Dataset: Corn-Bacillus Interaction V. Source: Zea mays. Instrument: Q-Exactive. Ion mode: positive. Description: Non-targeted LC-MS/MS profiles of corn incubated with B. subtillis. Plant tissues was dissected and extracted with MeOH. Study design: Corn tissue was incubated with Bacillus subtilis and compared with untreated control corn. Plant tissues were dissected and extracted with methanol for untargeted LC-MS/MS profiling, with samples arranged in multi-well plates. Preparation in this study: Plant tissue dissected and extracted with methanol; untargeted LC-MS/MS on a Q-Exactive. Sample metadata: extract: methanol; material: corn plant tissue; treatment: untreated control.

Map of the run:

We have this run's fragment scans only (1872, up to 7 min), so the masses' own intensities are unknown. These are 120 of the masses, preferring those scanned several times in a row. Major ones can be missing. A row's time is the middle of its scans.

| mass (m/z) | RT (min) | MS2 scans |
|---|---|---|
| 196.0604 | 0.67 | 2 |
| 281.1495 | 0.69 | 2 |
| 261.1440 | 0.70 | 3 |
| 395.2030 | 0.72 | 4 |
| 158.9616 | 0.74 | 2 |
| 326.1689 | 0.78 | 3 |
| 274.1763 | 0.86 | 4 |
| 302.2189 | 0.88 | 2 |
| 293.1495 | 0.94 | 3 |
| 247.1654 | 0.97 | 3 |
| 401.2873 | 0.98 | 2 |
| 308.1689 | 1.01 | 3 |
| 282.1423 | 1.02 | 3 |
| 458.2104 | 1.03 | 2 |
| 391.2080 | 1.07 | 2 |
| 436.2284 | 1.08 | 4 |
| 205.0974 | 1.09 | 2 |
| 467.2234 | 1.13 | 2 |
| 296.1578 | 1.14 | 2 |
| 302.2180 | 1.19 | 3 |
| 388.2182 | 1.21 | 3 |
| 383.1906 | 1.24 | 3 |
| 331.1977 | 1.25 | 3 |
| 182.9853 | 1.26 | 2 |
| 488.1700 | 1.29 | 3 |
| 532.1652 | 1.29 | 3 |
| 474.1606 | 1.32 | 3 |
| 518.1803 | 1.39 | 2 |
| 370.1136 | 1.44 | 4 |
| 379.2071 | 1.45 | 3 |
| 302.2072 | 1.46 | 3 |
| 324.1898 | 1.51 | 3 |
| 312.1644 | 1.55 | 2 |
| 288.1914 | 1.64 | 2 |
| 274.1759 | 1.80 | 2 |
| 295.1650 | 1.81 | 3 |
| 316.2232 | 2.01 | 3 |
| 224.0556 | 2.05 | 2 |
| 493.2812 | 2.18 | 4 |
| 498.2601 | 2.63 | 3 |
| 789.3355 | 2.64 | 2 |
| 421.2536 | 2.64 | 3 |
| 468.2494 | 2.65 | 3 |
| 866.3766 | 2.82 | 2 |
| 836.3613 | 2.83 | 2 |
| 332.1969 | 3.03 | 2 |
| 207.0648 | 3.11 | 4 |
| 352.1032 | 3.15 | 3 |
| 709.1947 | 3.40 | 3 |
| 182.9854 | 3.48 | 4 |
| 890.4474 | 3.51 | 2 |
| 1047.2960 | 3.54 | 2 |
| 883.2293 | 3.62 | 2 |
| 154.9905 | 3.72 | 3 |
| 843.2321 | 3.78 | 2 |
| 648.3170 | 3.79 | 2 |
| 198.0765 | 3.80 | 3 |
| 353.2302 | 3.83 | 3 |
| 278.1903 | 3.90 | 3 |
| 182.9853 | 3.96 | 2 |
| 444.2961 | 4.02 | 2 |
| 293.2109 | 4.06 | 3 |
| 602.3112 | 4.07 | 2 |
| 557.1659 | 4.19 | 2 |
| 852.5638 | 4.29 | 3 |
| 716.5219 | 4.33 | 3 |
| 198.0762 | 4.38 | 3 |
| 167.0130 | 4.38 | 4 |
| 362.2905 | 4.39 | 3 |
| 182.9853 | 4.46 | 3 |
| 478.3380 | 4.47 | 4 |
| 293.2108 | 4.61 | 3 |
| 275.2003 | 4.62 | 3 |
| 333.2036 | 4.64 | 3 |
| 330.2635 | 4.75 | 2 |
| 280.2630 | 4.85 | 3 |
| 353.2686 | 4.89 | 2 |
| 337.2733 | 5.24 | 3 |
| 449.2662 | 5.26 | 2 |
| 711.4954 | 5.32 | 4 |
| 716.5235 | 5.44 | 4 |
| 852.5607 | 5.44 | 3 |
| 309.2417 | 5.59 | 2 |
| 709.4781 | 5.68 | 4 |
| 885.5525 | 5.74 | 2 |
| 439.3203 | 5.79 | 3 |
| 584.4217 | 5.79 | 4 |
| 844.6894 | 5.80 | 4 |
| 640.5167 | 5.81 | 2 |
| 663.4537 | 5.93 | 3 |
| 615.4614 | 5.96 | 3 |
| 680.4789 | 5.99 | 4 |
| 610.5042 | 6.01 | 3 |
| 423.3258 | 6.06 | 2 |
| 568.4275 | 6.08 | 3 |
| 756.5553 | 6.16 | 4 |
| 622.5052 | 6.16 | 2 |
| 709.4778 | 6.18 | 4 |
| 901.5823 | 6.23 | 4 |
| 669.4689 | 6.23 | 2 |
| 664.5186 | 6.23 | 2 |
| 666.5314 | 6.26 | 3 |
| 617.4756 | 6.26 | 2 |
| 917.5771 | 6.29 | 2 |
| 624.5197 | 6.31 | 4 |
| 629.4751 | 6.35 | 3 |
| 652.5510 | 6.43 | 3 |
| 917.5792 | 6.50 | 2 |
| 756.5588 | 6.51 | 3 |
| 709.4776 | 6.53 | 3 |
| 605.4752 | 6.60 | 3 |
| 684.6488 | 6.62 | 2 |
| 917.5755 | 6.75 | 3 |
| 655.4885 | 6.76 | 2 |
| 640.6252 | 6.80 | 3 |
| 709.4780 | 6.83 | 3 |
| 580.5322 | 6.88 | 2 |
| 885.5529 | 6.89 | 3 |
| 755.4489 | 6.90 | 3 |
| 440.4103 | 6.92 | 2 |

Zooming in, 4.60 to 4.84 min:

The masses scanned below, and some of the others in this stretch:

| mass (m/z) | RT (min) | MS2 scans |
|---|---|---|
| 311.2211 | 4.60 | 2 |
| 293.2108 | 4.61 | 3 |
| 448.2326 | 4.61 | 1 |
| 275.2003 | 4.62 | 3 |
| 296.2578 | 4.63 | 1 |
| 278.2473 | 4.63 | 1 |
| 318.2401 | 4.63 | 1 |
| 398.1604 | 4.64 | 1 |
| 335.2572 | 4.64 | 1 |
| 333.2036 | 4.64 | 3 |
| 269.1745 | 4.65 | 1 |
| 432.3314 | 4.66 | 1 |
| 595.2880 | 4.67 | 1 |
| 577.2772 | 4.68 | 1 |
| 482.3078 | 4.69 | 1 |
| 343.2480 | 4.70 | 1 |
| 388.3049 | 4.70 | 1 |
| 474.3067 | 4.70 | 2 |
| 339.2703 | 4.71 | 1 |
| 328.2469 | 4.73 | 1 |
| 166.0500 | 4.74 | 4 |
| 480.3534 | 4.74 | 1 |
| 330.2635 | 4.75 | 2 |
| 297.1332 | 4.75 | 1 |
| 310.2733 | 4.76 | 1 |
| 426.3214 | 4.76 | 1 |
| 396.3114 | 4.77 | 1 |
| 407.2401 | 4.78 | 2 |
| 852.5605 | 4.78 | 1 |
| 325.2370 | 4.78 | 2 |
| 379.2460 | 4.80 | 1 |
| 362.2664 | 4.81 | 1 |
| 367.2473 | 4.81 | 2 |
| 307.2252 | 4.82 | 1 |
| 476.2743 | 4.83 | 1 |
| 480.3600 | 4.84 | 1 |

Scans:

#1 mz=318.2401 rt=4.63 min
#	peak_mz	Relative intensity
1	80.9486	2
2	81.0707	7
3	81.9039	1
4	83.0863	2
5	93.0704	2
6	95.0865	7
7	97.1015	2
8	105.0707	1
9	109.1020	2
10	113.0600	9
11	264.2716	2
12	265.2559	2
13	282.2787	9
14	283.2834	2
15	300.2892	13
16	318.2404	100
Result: Ion formula C18H33NNaO2+; adduct and structure open. Another ion of the same compound would help confirm this.
Fragment ions: 81.0707 C6H9+; 83.0863 C6H11+; 93.0704 C7H9+; 95.0865 C7H11+; 97.1015 C7H13+; 105.0707 C8H9+; 109.1020 C8H13+; 113.0600 C6H9O2+; 318.2404 C18H33NNaO2+ precursor

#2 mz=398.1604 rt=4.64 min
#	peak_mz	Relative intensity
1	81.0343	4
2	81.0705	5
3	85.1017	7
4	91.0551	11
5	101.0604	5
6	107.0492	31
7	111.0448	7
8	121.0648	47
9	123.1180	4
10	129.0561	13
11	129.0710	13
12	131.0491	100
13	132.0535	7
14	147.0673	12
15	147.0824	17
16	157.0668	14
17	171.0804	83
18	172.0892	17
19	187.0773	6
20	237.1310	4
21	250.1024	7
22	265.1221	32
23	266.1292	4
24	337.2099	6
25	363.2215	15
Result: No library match. Formula: undetermined. Low-mass fragments fit 111.0448 C6H7O2+, 101.0604 C5H9O2+, 91.0551 C7H7+, 85.1017 C6H13+.

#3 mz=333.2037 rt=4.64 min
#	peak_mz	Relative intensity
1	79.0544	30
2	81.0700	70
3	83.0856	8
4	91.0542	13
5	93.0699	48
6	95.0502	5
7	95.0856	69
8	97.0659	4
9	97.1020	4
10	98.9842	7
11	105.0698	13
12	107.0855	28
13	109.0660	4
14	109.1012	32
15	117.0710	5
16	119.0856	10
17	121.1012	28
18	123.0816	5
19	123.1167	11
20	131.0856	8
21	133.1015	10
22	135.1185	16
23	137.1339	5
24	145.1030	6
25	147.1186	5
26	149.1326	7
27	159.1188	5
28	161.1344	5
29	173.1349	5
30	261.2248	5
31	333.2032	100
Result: Best ion formula, uncertain: C18H30NaO4+.
Fragment ions: 79.0544 C6H7+; 81.0700 C6H9+; 83.0856 C6H11+; 91.0542 C7H7+; 93.0699 C7H9+; 95.0502 C6H7O+; 95.0856 C7H11+; 97.1020 C7H13+; 105.0698 C8H9+; 107.0855 C8H11+; 109.1012 C8H13+; 119.0856 C9H11+; 121.1012 C9H13+; 123.1167 C9H15+; 131.0856 C10H11+; 133.1015 C10H13+; 149.1326 C11H17+ (C7H13NaO4 lost); 333.2032 C18H30NaO4+ precursor

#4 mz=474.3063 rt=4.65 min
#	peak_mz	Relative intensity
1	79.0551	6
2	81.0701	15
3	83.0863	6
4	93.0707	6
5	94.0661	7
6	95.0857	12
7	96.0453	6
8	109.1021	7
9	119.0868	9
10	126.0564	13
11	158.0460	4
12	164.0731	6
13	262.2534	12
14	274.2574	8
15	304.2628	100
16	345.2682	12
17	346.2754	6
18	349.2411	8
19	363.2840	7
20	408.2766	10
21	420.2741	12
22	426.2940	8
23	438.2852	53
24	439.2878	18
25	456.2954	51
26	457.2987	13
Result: Best ion formula, uncertain: C24H44NO8+.
Fragment ions: 79.0551 C6H7+; 81.0701 C6H9+; 83.0863 C6H11+; 93.0707 C7H9+; 94.0661 C6H8N+; 95.0857 C7H11+; 96.0453 C5H6NO+; 109.1021 C8H13+; 262.2534 C18H32N+; 304.2628 C20H34NO+ (C4H10O7 lost); 345.2682 C22H35NO2+•; 346.2754 C22H36NO2+; 408.2766 C23H38NO5+; 420.2741 C24H38NO5+ (3 H2O lost); 438.2852 C24H40NO6+ (2 H2O lost); 456.2954 C24H42NO7+ (H2O lost)

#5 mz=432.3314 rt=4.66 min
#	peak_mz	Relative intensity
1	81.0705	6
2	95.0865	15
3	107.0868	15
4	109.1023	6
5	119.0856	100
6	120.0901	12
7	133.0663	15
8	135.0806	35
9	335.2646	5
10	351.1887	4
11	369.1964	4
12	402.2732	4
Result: Best ion formula, uncertain: C23H46NO6+. The call may need more than this one scan.
Fragment ions: 81.0705 C6H9+; 119.0856 C9H11+; 135.0806 C9H11O+

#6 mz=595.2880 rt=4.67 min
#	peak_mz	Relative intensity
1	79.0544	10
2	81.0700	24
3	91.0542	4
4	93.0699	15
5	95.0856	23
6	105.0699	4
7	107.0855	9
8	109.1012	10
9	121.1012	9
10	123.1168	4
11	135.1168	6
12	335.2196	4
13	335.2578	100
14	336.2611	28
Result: Likely the lipid LPI 18:3 (C27H47O12P, [M+H]+).
Fragment ions: 79.0544 C6H7+; 81.0700 C6H9+; 91.0542 C7H7+; 93.0699 C7H9+; 95.0856 C7H11+; 105.0699 C8H9+; 107.0855 C8H11+; 109.1012 C8H13+; 121.1012 C9H13+; 123.1168 C9H15+; 135.1168 C10H15+; 335.2578 C21H35O3+

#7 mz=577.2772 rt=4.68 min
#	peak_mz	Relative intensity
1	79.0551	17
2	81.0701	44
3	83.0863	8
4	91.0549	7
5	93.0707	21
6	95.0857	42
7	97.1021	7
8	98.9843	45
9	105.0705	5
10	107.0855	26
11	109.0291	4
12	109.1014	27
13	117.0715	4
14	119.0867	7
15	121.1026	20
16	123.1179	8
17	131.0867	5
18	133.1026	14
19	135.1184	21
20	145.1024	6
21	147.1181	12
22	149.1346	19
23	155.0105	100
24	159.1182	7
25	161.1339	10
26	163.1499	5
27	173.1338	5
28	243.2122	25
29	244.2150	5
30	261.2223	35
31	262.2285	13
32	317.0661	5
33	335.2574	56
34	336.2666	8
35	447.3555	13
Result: Elutes with scan 6, and the two masses fit one molecule, C27H47O12P, as [M+H]+ there and [M+H-H2O]+ here. So this ion is probably C27H46O11P+.
Fragment ions: 79.0551 C6H7+; 81.0701 C6H9+; 83.0863 C6H11+; 91.0549 C7H7+; 93.0707 C7H9+; 95.0857 C7H11+; 97.1021 C7H13+; 98.9843 H4O4P+; 105.0705 C8H9+; 107.0855 C8H11+; 109.0291 C6H5O2+; 109.1014 C8H13+; 155.0105 C3H8O5P+; 243.2122 C18H27+; 261.2223 C18H29O+; 317.0661 C16H13O7+; 335.2574 C21H35O3+

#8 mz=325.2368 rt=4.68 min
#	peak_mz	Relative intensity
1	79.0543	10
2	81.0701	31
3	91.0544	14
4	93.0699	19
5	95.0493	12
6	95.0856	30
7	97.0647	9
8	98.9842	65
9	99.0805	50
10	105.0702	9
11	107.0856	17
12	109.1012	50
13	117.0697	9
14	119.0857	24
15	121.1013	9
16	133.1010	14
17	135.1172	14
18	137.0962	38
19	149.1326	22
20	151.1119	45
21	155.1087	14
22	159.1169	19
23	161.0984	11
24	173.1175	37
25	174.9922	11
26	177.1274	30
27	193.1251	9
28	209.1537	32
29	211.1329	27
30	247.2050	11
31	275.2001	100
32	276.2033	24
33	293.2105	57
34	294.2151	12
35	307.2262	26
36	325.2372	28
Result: Tentatively the lipid FA 18:3;O2 methyl ester (C19H32O4, [M+H]+).
Fragment ions: 79.0543 C6H7+; 81.0701 C6H9+; 91.0544 C7H7+; 93.0699 C7H9+; 95.0493 C6H7O+; 95.0856 C7H11+; 97.0647 C6H9O+; 99.0805 C6H11O+; 105.0702 C8H9+; 107.0856 C8H11+; 109.1012 C8H13+; 117.0697 C9H9+; 119.0857 C9H11+; 121.1013 C9H13+; 133.1010 C10H13+ (C9H20O4 lost); 135.1172 C10H15+ (C9H18O4 lost); 137.0962 C9H13O+ (C10H20O3 lost); 149.1326 C11H17+ (C8H16O4 lost); 151.1119 C10H15O+ (C9H18O3 lost); 159.1169 C12H15+; 173.1175 C9H17O3+ (C10H16O lost); 177.1274 C12H17O+ (C7H16O3 lost); 209.1537 C13H21O2+ (C6H12O2 lost); 211.1329 C12H19O3+ (C7H14O lost); 247.2050 C17H27O+ (C2H6O3 lost); 275.2001 C18H27O2+; 293.2105 C18H29O3+ (CH4O lost); 307.2262 C19H31O3+ (H2O lost); 325.2372 C19H33O4+ precursor

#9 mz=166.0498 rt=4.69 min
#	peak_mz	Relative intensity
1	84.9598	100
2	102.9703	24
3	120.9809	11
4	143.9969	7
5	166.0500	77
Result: Reads as calcium adduct ion (CaC2H12N3O3+).

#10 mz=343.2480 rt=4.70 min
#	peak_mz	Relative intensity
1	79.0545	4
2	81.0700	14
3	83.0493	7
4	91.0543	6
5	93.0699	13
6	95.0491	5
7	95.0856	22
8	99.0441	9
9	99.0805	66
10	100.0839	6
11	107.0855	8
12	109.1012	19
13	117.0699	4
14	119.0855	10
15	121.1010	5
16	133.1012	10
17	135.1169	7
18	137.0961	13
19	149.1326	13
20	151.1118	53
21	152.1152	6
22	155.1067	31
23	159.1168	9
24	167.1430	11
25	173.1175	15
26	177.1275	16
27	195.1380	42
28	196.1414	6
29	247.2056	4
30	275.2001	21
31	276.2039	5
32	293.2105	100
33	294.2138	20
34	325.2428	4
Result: Tentatively the lipid FA 18:2;O3 methyl ester (C19H34O5, [M+H]+).
Fragment ions: 79.0545 C6H7+; 81.0700 C6H9+; 83.0493 C5H7O+; 91.0543 C7H7+; 93.0699 C7H9+; 95.0491 C6H7O+; 95.0856 C7H11+; 99.0441 C5H7O2+; 99.0805 C6H11O+; 107.0855 C8H11+; 109.1012 C8H13+; 117.0699 C9H9+; 119.0855 C9H11+; 121.1010 C9H13+; 133.1012 C10H13+; 135.1169 C10H15+; 137.0961 C9H13O+; 149.1326 C11H17+ (C8H18O5 lost); 151.1118 C10H15O+ (C9H20O4 lost); 155.1067 C9H15O2+ (C10H20O3 lost); 159.1168 C12H15+; 167.1430 C11H19O+ (C8H16O4 lost); 173.1175 C9H17O3+ (C10H18O2 lost); 177.1275 C12H17O+; 195.1380 C12H19O2+ (C7H16O3 lost); 247.2056 C17H27O+; 275.2001 C18H27O2+; 293.2105 C18H29O3+

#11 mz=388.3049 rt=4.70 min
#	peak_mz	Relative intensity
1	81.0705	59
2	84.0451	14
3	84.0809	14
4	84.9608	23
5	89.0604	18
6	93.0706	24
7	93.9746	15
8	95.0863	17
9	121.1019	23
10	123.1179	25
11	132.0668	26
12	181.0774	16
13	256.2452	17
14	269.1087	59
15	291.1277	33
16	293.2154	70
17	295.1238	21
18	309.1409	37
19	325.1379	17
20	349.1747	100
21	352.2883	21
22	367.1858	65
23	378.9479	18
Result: Best ion formula, uncertain: C21H42NO5+. This scan alone may not settle the call. Much of the strong signal is not assigned to this ion.

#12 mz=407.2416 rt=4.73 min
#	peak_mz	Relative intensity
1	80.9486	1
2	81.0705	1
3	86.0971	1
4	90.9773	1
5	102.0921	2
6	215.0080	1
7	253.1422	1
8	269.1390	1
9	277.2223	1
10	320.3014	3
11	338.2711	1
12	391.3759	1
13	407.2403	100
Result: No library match. Formula: undetermined. Low-mass fragments fit 102.0921 C5H12NO+, 86.0971 C5H12N+, 81.0705 C6H9+. Possible markers: 86.0971 (leucine or isoleucine immonium).

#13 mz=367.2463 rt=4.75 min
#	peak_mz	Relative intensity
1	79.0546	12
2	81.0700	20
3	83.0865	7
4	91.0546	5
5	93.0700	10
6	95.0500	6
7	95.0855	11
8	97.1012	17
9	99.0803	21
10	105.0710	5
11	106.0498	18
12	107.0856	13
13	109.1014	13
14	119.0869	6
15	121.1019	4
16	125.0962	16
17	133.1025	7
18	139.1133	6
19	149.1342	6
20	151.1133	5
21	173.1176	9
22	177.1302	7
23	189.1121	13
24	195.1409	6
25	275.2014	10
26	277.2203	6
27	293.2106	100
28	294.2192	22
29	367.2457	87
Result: Best ion formula, uncertain: C21H35O5+.
Fragment ions: 79.0546 C6H7+; 81.0700 C6H9+; 83.0865 C6H11+; 91.0546 C7H7+; 93.0700 C7H9+; 95.0500 C6H7O+; 95.0855 C7H11+; 97.1012 C7H13+; 99.0803 C6H11O+; 107.0856 C8H11+; 109.1014 C8H13+; 121.1019 C9H13+; 125.0962 C8H13O+; 173.1176 C9H17O3+ (C12H18O2 lost); 189.1121 C9H17O4+ (C12H18O lost); 275.2014 C18H27O2+ (C3H8O3 lost); 293.2106 C18H29O3+ (C3H6O2 lost); 294.2192 C18H30O3+•; 367.2457 C21H35O5+ precursor

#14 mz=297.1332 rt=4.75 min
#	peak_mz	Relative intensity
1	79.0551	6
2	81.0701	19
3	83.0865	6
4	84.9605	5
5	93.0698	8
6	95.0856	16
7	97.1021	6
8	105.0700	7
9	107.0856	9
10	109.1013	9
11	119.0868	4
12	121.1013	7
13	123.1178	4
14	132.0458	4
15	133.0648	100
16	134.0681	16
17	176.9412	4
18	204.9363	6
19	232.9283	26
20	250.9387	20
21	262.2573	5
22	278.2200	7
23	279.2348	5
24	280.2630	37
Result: Ion formula C15H21O6+; adduct and structure open.
Fragment ions: 79.0551 C6H7+; 81.0701 C6H9+; 83.0865 C6H11+; 93.0698 C7H9+; 95.0856 C7H11+; 97.1021 C7H13+; 105.0700 C8H9+ (C7H12O6 lost); 107.0856 C8H11+ (C7H10O6 lost); 109.1013 C8H13+ (C7H8O6 lost); 121.1013 C9H13+ (C6H8O6 lost); 123.1178 C9H15+ (C6H6O6 lost); 133.0648 C9H9O+ (C6H12O5 lost)

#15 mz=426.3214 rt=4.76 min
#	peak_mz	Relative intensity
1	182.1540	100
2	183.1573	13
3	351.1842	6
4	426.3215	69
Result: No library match. Tentative formulas, best first: C24H44NO5+ 0.62.

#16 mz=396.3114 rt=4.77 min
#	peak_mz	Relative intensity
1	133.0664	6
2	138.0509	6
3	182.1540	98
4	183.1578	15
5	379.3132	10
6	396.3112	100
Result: Best ion formula, uncertain: C23H42NO4+.
Fragment ions: 182.1540 C11H20NO+; 396.3112 C23H42NO4+ precursor

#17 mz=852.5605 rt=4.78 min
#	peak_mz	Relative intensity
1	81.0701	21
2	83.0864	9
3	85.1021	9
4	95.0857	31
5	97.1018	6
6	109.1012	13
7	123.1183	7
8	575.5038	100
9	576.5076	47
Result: [M+NH4]+ of PI 34:2, C43H79O13P (rule-based lipid annotation).
Fragment ions: 81.0701 C6H9+; 83.0864 C6H11+; 85.1021 C6H13+; 95.0857 C7H11+; 97.1018 C7H13+; 109.1012 C8H13+; 575.5038 C37H67O4+

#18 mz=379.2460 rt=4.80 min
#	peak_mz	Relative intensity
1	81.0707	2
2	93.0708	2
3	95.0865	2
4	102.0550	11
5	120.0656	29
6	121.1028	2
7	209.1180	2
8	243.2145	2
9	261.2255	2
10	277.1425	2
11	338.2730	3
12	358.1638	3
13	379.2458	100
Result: Ion formula C20H36NaO5+; adduct and structure open. Another ion of the same compound would help confirm this.

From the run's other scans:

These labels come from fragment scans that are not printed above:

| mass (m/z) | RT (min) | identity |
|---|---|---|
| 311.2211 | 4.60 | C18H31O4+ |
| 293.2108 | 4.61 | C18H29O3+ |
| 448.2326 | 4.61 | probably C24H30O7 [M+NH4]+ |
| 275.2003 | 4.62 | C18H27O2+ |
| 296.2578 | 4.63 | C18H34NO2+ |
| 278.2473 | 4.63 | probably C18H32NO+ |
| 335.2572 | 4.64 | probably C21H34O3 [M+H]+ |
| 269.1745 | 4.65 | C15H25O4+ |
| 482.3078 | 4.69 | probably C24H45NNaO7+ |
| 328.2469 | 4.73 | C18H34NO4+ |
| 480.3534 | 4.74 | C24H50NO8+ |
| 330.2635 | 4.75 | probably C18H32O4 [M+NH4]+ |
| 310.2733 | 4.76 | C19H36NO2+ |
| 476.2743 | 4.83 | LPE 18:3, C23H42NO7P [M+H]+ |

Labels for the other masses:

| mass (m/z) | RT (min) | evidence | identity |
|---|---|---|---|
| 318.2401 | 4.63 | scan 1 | probably C18H33NNaO2+ |
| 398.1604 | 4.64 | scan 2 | unknown |
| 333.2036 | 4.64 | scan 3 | tentatively C18H30NaO4+ |
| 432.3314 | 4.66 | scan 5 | tentatively C23H46NO6+ |
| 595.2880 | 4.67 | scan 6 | likely LPI 18:3, C27H47O12P [M+H]+ |
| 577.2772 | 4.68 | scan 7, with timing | probably [M+H-H2O]+ of the molecule that gives 595.2880 (likely LPI 18:3) |
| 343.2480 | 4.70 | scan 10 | tentatively FA 18:2;O3 methyl ester, C19H34O5 [M+H]+ |
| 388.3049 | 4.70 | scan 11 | tentatively C21H42NO5+ (the spectrum may be mixed) |
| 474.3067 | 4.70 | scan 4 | tentatively C24H44NO8+ |
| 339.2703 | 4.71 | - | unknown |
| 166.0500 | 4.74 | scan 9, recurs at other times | probably a calcium adduct ion (perhaps background, or a peak's tail) |
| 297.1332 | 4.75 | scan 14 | C15H21O6+ |
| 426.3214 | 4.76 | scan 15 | unknown |
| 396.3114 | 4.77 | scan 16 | tentatively C23H42NO4+ |
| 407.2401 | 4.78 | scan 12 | unknown |
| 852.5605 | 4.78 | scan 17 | PI 34:2, C43H79O13P [M+NH4]+ |
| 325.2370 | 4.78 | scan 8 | tentatively FA 18:3;O2 methyl ester, C19H32O4 [M+H]+ |
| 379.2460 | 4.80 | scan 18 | probably C20H36NaO5+ |
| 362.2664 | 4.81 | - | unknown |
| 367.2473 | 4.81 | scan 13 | tentatively C21H35O5+ |
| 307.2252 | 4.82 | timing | probably [M+H-H2O]+ of the molecule that gives 325.2370 (tentatively FA 18:3;O2 methyl ester) |
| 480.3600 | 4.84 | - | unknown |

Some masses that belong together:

- At 4.67 min, 2 masses probably come from one molecule, likely LPI 18:3 (C27H47O12P): 595.2880 [M+H]+ and 577.2772 [M+H-H2O]+.
- At 4.78 min, 2 masses probably come from one molecule, tentatively FA 18:3;O2 methyl ester (C19H32O4): 325.2370 [M+H]+ and 307.2252 [M+H-H2O]+.